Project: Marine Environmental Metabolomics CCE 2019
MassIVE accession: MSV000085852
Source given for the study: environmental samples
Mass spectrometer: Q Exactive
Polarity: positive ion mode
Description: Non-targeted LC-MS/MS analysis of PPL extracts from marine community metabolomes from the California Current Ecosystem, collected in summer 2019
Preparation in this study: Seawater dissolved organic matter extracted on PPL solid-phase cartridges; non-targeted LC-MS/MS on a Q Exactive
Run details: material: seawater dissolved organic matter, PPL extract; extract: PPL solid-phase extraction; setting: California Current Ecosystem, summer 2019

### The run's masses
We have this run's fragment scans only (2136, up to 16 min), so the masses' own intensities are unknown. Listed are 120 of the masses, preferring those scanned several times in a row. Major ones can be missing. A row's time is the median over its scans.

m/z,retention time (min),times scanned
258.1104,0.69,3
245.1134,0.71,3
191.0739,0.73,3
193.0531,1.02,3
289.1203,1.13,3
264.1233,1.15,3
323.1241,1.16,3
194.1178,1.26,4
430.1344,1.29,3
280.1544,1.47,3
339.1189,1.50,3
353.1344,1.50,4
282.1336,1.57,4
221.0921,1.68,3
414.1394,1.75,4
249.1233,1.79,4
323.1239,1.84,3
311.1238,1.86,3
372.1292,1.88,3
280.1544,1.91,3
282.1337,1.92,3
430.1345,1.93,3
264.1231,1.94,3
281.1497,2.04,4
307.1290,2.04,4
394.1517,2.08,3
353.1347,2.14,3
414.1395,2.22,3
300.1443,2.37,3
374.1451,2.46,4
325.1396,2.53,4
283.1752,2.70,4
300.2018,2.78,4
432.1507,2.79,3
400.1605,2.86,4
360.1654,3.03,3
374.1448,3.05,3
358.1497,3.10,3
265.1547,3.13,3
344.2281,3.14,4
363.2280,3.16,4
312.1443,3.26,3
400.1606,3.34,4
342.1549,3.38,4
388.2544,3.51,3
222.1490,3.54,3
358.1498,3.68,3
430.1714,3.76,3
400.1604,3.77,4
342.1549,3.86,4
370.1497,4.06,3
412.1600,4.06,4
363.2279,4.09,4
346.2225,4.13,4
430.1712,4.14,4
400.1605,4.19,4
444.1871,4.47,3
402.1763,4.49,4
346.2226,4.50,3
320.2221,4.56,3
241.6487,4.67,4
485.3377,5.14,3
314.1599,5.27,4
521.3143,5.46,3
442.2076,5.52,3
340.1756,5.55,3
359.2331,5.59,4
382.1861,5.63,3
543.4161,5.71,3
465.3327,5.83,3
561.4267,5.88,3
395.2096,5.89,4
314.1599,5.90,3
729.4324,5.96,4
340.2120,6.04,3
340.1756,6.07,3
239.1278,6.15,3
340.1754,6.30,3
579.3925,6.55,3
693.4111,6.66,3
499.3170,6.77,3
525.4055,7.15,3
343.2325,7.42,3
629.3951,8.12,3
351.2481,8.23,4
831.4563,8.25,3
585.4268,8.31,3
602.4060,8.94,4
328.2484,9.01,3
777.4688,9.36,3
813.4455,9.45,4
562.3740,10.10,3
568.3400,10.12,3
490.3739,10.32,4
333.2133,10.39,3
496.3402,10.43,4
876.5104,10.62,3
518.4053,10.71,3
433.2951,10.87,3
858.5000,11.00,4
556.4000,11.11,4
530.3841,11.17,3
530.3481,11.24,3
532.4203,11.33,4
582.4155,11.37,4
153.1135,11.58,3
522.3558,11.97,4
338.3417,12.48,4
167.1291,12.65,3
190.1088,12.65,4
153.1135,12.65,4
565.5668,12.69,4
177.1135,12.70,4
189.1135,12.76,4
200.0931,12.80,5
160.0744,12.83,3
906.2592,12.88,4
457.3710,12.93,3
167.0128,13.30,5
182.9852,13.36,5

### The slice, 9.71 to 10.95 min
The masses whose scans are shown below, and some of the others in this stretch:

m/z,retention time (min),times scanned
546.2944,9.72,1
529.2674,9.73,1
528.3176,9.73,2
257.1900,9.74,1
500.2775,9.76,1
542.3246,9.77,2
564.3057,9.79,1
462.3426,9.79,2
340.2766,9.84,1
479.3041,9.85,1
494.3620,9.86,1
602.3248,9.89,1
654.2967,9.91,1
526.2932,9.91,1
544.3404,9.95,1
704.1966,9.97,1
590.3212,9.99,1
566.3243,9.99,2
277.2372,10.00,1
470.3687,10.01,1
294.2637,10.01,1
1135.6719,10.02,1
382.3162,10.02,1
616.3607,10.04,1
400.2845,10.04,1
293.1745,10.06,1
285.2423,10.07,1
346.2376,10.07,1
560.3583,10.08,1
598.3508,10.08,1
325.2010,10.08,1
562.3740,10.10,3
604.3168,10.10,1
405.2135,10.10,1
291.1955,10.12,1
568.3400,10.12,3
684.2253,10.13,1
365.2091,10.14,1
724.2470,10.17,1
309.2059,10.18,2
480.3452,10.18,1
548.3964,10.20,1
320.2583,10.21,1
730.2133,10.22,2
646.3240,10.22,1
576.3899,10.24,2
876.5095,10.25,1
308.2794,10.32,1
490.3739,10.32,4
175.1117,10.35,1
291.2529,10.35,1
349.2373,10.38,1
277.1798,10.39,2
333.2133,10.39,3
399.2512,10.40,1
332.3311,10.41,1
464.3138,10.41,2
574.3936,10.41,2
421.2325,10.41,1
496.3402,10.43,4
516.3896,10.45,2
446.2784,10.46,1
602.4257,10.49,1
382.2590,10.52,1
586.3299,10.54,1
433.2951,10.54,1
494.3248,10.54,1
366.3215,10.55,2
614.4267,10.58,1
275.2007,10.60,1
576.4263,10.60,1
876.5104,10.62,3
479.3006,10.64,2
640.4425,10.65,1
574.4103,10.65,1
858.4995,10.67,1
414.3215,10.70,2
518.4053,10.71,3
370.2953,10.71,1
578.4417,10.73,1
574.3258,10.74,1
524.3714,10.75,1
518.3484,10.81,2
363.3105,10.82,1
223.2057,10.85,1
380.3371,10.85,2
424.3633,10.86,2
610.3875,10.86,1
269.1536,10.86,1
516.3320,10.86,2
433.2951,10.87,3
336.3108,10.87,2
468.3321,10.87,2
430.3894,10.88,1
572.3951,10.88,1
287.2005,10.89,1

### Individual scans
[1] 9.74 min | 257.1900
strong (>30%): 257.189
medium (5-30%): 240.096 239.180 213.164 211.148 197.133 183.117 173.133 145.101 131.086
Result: Neutral losses: H2O to 239.180, C2H6O to 211.148. Candidate ion formulas, none certain: C18H25O+, score 0.96. Under C18H25O+: assigned product ions: 239.180 C18H23+, 213.164 C16H21+, 211.148 C16H19+, 197.133 C15H17+, 183.117 C14H15+, 173.133 C13H17+, 131.086 C10H11+. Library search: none.

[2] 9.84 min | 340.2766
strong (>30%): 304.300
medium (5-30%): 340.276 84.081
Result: Neutral losses: HCl to 304.300. By mass alone: 84.081 C5H10N+. Candidate ion formulas, none certain: C21H39ClN+, score 0.13. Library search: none.

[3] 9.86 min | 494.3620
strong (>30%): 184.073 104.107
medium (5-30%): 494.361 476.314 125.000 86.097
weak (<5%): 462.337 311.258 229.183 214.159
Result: By mass alone: 104.107 C5H14NO+, 86.097 C5H12N+. Possible markers: 104.107 (choline). Candidate ion formulas, none certain: C25H53NO6P+, score 0.25. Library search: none.

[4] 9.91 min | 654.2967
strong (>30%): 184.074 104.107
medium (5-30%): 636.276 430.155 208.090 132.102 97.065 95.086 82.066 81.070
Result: By mass alone: 132.102 C6H14NO2+, 104.107 C5H14NO+, 97.065 C6H9O+, 95.086 C7H11+, 82.066 C5H8N+, 81.070 C6H9+. Possible markers: 104.107 (choline). Candidate ion formulas, none certain: C41H40N3O5+, score 0.11. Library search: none.

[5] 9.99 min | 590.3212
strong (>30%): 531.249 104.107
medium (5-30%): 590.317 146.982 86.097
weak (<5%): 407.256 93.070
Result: A weak lead: LPC 22:6, C30H50NO7P, [M+Na]+. Estimated probability 0.69.
Annotated peaks: m/z 86.097 C5H12N+; m/z 104.107 C5H14NO+; m/z 146.982 C2H5NaO4P+; m/z 531.249 C27H41NaO7P+

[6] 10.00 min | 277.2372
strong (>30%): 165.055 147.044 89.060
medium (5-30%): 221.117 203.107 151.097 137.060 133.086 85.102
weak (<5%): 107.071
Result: [M+H]+ of C15H32O4; best candidate, uncertain: 2-[2-(2-nonoxyethoxy)ethoxy]ethanol, CCCCCCCCCOCCOCCOCCO. Estimated probability 0.62. Likely class: Organooxygen compounds.
Annotated peaks: m/z 85.102 C6H13+; m/z 107.071 C4H11O3+; m/z 151.097 C6H15O4+
Ranked candidates for C15H32O4 [M+H]+: 0.62 2-[2-(2-nonoxyethoxy)ethoxy]ethanol, CCCCCCCCCOCCOCCOCCO; 0.38 not listed

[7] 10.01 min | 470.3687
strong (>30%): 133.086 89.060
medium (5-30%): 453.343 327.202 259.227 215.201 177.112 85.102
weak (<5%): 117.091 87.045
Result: [M+NH4]+ of C23H48O8; best candidate, uncertain: CCCCCCCCCOCCOCCOCCOCCOCCOCCOCCO. Estimated probability 0.62. Likely class: Organooxygen compounds.
Annotated peaks: m/z 85.102 C6H13+; m/z 89.060 C4H9O2+; m/z 117.091 C6H13O2+; m/z 177.112 C8H17O4+; m/z 215.201 C13H27O2+; m/z 327.202 C14H31O8+; m/z 453.343 C23H49O8+
Ranked candidates for C23H48O8 [M+NH4]+: 0.62 CCCCCCCCCOCCOCCOCCOCCOCCOCCOCCO; 0.38 not listed

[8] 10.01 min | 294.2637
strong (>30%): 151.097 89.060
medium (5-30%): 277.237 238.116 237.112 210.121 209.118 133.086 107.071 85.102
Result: Appears at about the same time as scan 6, and the two masses fit one molecule, C15H32O4, as [M+H]+ there and [M+NH4]+ here. [M+NH4]+ of C15H32O4; best candidate, uncertain: 2-[2-(2-nonoxyethoxy)ethoxy]ethanol, CCCCCCCCCOCCOCCOCCO. Estimated probability 0.57. Likely class: Organooxygen compounds.
Annotated peaks: m/z 85.102 C6H13+; m/z 107.071 C4H11O3+; m/z 151.097 C6H15O4+; m/z 277.237 C15H33O4+
Ranked candidates for C15H32O4 [M+NH4]+: 0.57 2-[2-(2-nonoxyethoxy)ethoxy]ethanol, CCCCCCCCCOCCOCCOCCO; 0.03 2-[2-[2-(7-methyloctoxy)ethoxy]ethoxy]ethanol, CC(C)CCCCCCOCCOCCOCCO; 0.40 not listed

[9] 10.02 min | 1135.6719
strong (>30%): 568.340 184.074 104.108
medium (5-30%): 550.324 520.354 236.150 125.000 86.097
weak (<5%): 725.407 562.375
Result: Comes out with scan 5, and together they fit one molecule, C30H50NO7P, as [M+Na]+ there and [2M+H]+ here. That would make the ion C60H101N2O14P2+.
Annotated peaks: m/z 86.097 C5H12N+; m/z 104.108 C5H14NO+; m/z 125.000 C2H6O4P+; m/z 184.074 C5H15NO4P+; m/z 236.150 C10H22NO5+

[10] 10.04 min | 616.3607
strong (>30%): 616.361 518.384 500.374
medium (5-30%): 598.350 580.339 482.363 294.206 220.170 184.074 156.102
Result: Neutral losses: H3PO4 to 518.384. By mass alone: 156.102 C8H14NO2+. No formula scored well. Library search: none.

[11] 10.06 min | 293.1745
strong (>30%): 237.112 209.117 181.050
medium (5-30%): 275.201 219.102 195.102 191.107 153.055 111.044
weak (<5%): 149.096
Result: Likely formula C17H24O4 ([M+H]+, ion C17H25O4+). Estimated probability 0.81.
Annotated peaks: m/z 111.044 C6H7O2+; m/z 149.096 C10H13O+; m/z 153.055 C8H9O3+; m/z 181.050 C9H9O4+; m/z 191.107 C12H15O2+; m/z 195.102 C11H15O3+; m/z 209.117 C12H17O3+; m/z 219.102 C13H15O3+; m/z 237.112 C13H17O4+

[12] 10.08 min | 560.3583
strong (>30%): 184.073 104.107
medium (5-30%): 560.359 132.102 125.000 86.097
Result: By mass alone: 132.102 C6H14NO2+, 104.107 C5H14NO+, 86.097 C5H12N+. Possible markers: 104.107 (choline). No formula scored well. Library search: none.

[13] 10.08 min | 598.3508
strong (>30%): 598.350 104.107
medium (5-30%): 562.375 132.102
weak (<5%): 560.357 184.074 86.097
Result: Neutral losses: HCl to 562.375. By mass alone: 132.102 C6H14NO2+, 104.107 C5H14NO+. Possible markers: 104.107 (choline). No formula scored well. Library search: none.

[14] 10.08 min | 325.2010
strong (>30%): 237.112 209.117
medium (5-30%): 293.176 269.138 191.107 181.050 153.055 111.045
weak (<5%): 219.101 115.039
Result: Likely formula C18H28O5 ([M+H]+, ion C18H29O5+). Estimated probability 0.84.
Annotated peaks: m/z 111.045 C6H7O2+; m/z 153.055 C8H9O3+; m/z 181.050 C9H9O4+; m/z 191.107 C12H15O2+; m/z 209.117 C12H17O3+; m/z 237.112 C13H17O4+; m/z 269.138 C14H21O5+; m/z 293.176 C17H25O4+

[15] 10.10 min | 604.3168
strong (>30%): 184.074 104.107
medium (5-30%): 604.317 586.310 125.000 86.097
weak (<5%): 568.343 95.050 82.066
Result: By mass alone: 104.107 C5H14NO+, 86.097 C5H12N+. Possible markers: 104.107 (choline). No formula scored well. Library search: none.

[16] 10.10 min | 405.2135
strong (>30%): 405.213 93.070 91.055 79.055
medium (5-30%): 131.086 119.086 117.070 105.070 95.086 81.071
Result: Best ion formula, uncertain: C20H29N4O5+. The call may need more than this one scan. Estimated probability 0.57.
Annotated peaks: m/z 79.055 C6H7+; m/z 81.071 C6H9+; m/z 91.055 C7H7+; m/z 93.070 C7H9+; m/z 95.086 C7H11+; m/z 105.070 C8H9+; m/z 117.070 C9H9+; m/z 119.086 C9H11+; m/z 131.086 C10H11+; m/z 405.213 precursor

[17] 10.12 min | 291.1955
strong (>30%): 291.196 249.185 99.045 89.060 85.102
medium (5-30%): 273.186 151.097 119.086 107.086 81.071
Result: Likely formula C18H26O3 ([M+H]+, ion C18H27O3+). Estimated probability 0.89.
Annotated peaks: m/z 81.071 C6H9+; m/z 85.102 C6H13+; m/z 99.045 C5H7O2+; m/z 107.086 C8H11+; m/z 119.086 C9H11+; m/z 249.185 C16H25O2+; m/z 273.186 C18H25O2+; m/z 291.196 precursor

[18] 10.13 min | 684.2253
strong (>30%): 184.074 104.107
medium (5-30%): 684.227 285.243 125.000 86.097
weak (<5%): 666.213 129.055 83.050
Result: By mass alone: 104.107 C5H14NO+, 86.097 C5H12N+. Possible markers: 104.107 (choline). Candidate ion formulas, none certain: C29H38N3O16+, score 0.49; C32H39NNaO14+, score 0.11. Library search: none.

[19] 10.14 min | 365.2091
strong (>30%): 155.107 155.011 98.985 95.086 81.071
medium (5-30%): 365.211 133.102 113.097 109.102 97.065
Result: By mass alone: 155.107 C9H15O2+, 113.097 C7H13O+, 109.102 C8H13+, 97.065 C6H9O+, 95.086 C7H11+, 81.071 C6H9+. Candidate ion formulas, none certain: C17H34O6P+, score 0.40; C22H30NaO3+, score 0.16. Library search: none. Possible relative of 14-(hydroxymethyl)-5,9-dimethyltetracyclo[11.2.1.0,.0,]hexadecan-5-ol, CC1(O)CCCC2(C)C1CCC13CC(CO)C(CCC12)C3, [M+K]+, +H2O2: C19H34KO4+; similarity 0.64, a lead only.

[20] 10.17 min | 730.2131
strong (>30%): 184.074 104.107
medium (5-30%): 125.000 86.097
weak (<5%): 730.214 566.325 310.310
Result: By mass alone: 104.107 C5H14NO+, 86.097 C5H12N+. Possible markers: 104.107 (choline). No formula scored well. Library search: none.

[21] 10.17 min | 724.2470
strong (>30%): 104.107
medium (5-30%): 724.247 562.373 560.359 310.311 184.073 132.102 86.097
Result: By mass alone: 132.102 C6H14NO2+, 104.107 C5H14NO+, 86.097 C5H12N+. Possible markers: 104.107 (choline). No formula scored well. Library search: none.

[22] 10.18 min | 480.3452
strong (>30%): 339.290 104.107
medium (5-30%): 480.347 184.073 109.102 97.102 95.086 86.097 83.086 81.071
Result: Likely the lipid LPE O-19:1 (C24H50NO6P, [M+H]+). Estimated probability 0.77.
Annotated peaks: m/z 81.071 C6H9+; m/z 83.086 C6H11+; m/z 86.097 C5H12N+; m/z 95.086 C7H11+; m/z 97.102 C7H13+; m/z 104.107 C5H14NO+; m/z 109.102 C8H13+; m/z 184.073 C5H15NO4P+; m/z 339.290 C21H39O3+; m/z 480.347 precursor

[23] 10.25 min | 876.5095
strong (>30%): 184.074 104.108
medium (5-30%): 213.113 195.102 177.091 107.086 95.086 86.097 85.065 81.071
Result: By mass alone: 107.086 C8H11+, 104.108 C5H14NO+, 95.086 C7H11+, 86.097 C5H12N+, 85.065 C5H9O+, 81.071 C6H9+. Possible markers: 104.108 (choline). No formula scored well. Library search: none.

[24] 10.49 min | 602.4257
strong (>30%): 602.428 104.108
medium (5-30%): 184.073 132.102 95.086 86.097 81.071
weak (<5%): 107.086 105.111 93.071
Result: Candidate ion formulas, none certain: C32H60NO9+, score 0.67. Under C32H60NO9+: peaks explained: 107.086 C8H11+, 95.086 C7H11+, 93.071 C7H9+, 81.071 C6H9+. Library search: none.

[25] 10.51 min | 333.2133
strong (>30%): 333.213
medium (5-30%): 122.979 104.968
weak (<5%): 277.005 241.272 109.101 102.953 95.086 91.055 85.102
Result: By mass alone: 109.101 C8H13+, 95.086 C7H11+, 91.055 C7H7+, 85.102 C6H13+. Possible markers: 91.055 (benzyl or tropylium). No formula scored well. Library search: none.

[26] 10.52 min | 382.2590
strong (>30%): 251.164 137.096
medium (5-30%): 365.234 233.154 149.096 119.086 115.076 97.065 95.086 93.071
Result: Ion formula C21H36NO5+; adduct and structure open. Estimated probability 0.99.
Annotated peaks: m/z 93.071 C7H9+; m/z 95.086 C7H11+; m/z 97.065 C6H9O+; m/z 115.076 C6H11O2+; m/z 119.086 C9H11+; m/z 137.096 C9H13O+; m/z 149.096 C10H13O+; m/z 233.154 C15H21O2+; m/z 251.164 C15H23O3+; m/z 365.234 C21H33O5+

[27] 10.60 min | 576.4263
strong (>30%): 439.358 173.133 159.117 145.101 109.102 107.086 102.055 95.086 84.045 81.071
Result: Ion formula C34H58NO6+; adduct and structure open. Estimated probability 0.99.
Annotated peaks: m/z 81.071 C6H9+; m/z 84.045 C4H6NO+; m/z 95.086 C7H11+; m/z 102.055 C4H8NO2+; m/z 107.086 C8H11+; m/z 109.102 C8H13+; m/z 159.117 C12H15+; m/z 173.133 C13H17+; m/z 439.358 C30H47O2+

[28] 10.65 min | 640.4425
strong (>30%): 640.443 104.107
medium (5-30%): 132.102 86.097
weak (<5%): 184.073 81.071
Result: By mass alone: 132.102 C6H14NO2+, 104.107 C5H14NO+, 86.097 C5H12N+. Possible markers: 104.107 (choline). Candidate ion formulas, none certain: C35H62NO9+, score 0.77. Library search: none.

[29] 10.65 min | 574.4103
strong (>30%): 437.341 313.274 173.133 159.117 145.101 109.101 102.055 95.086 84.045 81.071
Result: Ion formula C34H56NO6+; adduct and structure open. Estimated probability 0.99.
Annotated peaks: m/z 81.071 C6H9+; m/z 84.045 C4H6NO+; m/z 95.086 C7H11+; m/z 102.055 C4H8NO2+; m/z 109.101 C8H13+; m/z 159.117 C12H15+; m/z 173.133 C13H17+; m/z 313.274 C19H37O3+

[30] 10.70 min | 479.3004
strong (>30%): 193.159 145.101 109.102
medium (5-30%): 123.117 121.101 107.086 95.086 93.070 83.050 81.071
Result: Ion formula C27H43O7+; adduct and structure open. Estimated probability 1.00.
Annotated peaks: m/z 81.071 C6H9+; m/z 83.050 C5H7O+; m/z 93.070 C7H9+; m/z 95.086 C7H11+; m/z 107.086 C8H11+; m/z 109.102 C8H13+; m/z 121.101 C9H13+; m/z 123.117 C9H15+; m/z 193.159 C13H21O+

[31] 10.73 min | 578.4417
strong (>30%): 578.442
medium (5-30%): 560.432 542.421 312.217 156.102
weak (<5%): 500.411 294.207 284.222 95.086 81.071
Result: Ion formula C34H60NO6+; adduct and structure open. Estimated probability 0.99.
Annotated peaks: m/z 81.071 C6H9+; m/z 95.086 C7H11+; m/z 156.102 C8H14NO2+; m/z 284.222 C16H30NO3+; m/z 294.207 C17H28NO3+; m/z 312.217 C17H30NO4+; m/z 500.411 C32H54NO3+; m/z 542.421 C34H56NO4+; m/z 560.432 C34H58NO5+; m/z 578.442 precursor

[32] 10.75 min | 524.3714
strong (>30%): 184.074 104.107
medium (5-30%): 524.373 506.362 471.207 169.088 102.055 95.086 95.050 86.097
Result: LPC 18:0, C26H54NO7P, [M+H]+; lysophosphatidylcholine by its class-specific fragments. Branching and the place of the chain on the backbone are not determined.
Annotated peaks: m/z 86.097 C5H12N+; m/z 95.050 C6H7O+; m/z 95.086 C7H11+; m/z 102.055 C4H8NO2+; m/z 104.107 C5H14NO+; m/z 184.074 C5H15NO4P+; m/z 506.362 C26H53NO6P+; m/z 524.373 precursor

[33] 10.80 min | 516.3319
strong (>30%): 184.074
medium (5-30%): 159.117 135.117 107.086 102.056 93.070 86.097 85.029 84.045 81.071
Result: The ion is best explained as C30H46NO6+.
Annotated peaks: m/z 81.071 C6H9+; m/z 84.045 C4H6NO+; m/z 85.029 C4H5O2+; m/z 86.097 C5H12N+; m/z 93.070 C7H9+; m/z 102.056 C4H8NO2+; m/z 107.086 C8H11+; m/z 135.117 C10H15+; m/z 159.117 C12H15+

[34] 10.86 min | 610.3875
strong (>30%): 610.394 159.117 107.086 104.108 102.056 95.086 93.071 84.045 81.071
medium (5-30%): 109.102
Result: Candidate ion formulas, none certain: C33H57NO7P+, score 0.68. If right, neutral C33H56NO7P, [M+H]+. Under C33H57NO7P+: fragment formulas: 159.117 C12H15+, 109.102 C8H13+, 107.086 C8H11+, 104.108 C5H14NO+, 102.056 C4H8NO2+, 95.086 C7H11+, 93.071 C7H9+, 84.045 C4H6NO+, 81.071 C6H9+. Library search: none.

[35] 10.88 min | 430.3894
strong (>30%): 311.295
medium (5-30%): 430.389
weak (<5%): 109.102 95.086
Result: Ion formula C25H52NO4+; adduct and structure open. Estimated probability 0.93. Likely class: Fatty Acyls.
Annotated peaks: m/z 311.295 C20H39O2+; m/z 430.389 precursor

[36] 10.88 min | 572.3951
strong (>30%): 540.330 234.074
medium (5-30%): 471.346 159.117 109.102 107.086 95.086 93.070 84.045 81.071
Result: Ion formula C34H54NO6+; adduct and structure open. A better scan would help confirm this.

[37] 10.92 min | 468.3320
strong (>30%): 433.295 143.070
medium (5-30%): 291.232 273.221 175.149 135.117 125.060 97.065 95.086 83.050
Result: Likely formula C26H42O6 ([M+NH4]+, ion C26H46NO6+). Estimated probability 0.99.
Annotated peaks: m/z 83.050 C5H7O+; m/z 95.086 C7H11+; m/z 97.065 C6H9O+; m/z 125.060 C7H9O2+; m/z 135.117 C10H15+; m/z 143.070 C7H11O3+; m/z 175.149 C13H19+; m/z 433.295 C26H41O5+

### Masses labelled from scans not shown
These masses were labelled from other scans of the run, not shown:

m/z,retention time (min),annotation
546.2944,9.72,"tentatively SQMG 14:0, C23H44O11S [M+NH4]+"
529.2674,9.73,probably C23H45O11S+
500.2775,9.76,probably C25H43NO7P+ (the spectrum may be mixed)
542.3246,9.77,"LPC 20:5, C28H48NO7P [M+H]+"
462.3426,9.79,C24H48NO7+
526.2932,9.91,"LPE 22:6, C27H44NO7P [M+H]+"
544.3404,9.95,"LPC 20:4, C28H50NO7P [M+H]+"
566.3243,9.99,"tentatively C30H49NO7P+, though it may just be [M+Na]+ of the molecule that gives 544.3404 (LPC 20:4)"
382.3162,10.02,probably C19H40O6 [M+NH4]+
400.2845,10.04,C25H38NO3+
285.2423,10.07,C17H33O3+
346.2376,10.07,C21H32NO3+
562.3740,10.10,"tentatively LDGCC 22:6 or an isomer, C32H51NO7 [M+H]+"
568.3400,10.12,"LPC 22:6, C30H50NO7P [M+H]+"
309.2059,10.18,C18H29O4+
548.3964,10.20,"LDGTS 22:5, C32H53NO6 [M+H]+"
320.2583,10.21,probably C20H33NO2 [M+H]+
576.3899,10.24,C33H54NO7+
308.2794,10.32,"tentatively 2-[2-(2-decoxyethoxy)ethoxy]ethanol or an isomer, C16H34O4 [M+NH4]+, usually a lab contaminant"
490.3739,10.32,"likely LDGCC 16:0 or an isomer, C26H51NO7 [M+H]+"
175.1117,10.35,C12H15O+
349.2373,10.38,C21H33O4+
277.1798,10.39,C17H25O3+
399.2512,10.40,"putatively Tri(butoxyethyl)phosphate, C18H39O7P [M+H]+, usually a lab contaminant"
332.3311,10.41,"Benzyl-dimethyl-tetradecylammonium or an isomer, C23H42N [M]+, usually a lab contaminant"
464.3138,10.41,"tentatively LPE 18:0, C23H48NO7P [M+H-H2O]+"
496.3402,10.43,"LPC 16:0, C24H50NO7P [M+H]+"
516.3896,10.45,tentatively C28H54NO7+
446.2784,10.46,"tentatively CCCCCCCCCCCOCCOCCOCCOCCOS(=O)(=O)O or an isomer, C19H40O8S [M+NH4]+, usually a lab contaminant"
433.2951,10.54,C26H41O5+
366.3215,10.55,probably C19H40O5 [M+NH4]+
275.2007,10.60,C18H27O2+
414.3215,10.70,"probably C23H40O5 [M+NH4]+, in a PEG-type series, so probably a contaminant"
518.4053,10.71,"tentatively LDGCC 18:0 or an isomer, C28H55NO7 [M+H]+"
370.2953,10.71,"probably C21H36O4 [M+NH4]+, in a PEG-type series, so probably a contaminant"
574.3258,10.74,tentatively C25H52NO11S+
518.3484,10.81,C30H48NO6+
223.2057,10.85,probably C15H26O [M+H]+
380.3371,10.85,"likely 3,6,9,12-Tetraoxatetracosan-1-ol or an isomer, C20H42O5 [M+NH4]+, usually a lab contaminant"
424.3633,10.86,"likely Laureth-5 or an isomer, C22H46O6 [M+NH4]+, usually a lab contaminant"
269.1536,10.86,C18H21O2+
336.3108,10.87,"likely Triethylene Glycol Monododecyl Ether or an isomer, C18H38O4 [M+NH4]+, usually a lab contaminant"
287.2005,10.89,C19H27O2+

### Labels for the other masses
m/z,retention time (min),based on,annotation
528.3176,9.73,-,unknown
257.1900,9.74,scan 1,unknown
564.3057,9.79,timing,probably [M+Na]+ of the molecule that gives 542.3246 (LPC 20:5)
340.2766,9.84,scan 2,unknown
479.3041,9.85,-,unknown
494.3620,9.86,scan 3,unknown
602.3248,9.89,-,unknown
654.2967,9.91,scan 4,unknown
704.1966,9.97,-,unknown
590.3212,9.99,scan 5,"tentatively LPC 22:6, C30H50NO7P [M+Na]+"
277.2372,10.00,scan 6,"tentatively 2-[2-(2-nonoxyethoxy)ethoxy]ethanol, C15H32O4 [M+H]+, usually a lab contaminant"
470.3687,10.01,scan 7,"tentatively CCCCCCCCCOCCOCCOCCOCCOCCOCCOCCO, C23H48O8 [M+NH4]+, usually a lab contaminant"
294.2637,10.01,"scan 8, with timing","probably [M+NH4]+ of the molecule that gives 277.2372 (tentatively 2-[2-(2-nonoxyethoxy)ethoxy]ethanol), usually a lab contaminant"
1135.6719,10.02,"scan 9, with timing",probably [2M+H]+ of the molecule that gives 590.3212 (tentatively LPC 22:6)
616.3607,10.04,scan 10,unknown
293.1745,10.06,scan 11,probably C17H24O4 [M+H]+
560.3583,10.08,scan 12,unknown
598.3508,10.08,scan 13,unknown
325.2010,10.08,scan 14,probably C18H28O5 [M+H]+
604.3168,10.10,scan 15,unknown
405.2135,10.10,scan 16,tentatively C20H29N4O5+
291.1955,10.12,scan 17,probably C18H26O3 [M+H]+
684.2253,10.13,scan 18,unknown
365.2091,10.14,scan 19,unknown
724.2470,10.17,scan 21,unknown
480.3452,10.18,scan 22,"likely LPE O-19:1, C24H50NO6P [M+H]+"
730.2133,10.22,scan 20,unknown
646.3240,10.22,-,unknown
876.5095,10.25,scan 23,unknown
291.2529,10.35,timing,"probably [M+H]+ of the molecule that gives 308.2794 (tentatively 2-[2-(2-decoxyethoxy)ethoxy]ethanol or an isomer), usually a lab contaminant"
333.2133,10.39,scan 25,unknown
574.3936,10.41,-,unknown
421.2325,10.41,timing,"probably [M+Na]+ of the molecule that gives 399.2512 (putatively Tri(butoxyethyl)phosphate), usually a lab contaminant"
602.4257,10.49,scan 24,unknown
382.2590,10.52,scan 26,C21H36NO5+
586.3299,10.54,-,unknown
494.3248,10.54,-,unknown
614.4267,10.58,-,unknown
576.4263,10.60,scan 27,C34H58NO6+
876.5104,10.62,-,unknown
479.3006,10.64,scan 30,C27H43O7+
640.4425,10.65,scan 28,unknown
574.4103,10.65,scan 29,C34H56NO6+
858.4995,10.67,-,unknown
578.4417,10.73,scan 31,C34H60NO6+
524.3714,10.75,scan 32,"LPC 18:0, C26H54NO7P [M+H]+"
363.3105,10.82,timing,"probably [M+H]+ of the molecule that gives 380.3371 (likely 3,6,9,12-Tetraoxatetracosan-1-ol or an isomer), usually a lab contaminant"
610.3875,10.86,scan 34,unknown
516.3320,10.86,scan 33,C30H46NO6+
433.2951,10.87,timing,probably [M+H-H2O]+ of the molecule that gives 468.3321 (C26H42O6)
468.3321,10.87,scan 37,probably C26H42O6 [M+NH4]+
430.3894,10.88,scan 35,C25H52NO4+
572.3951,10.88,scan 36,probably C34H54NO6+

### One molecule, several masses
- At 9.77 min, 2 masses probably come from one molecule, LPC 20:5 (C28H48NO7P): 542.3246 [M+H]+ and 564.3057 [M+Na]+.
- At 9.99 min, 2 masses probably come from one molecule, tentatively LPC 22:6 (C30H50NO7P): 590.3212 [M+Na]+ and 1135.6719 [2M+H]+.
- At 10.00 min, 2 masses probably come from one molecule, tentatively 2-[2-(2-nonoxyethoxy)ethoxy]ethanol (C15H32O4), usually a lab contaminant: 277.2372 [M+H]+ and 294.2637 [M+NH4]+.
- At 10.32 min, 2 masses probably come from one molecule, tentatively 2-[2-(2-decoxyethoxy)ethoxy]ethanol or an isomer (C16H34O4), usually a lab contaminant: 308.2794 [M+NH4]+ and 291.2529 [M+H]+.
- At 10.40 min, 2 masses probably come from one molecule, putatively Tri(butoxyethyl)phosphate (C18H39O7P), usually a lab contaminant: 399.2512 [M+H]+ and 421.2325 [M+Na]+.
- At 10.85 min, 2 masses probably come from one molecule, likely 3,6,9,12-Tetraoxatetracosan-1-ol or an isomer (C20H42O5), usually a lab contaminant: 380.3371 [M+NH4]+ and 363.3105 [M+H]+.
- At 10.87 min, 2 masses probably come from one molecule, C26H42O6: 468.3321 [M+NH4]+ and 433.2951 [M+H-H2O]+.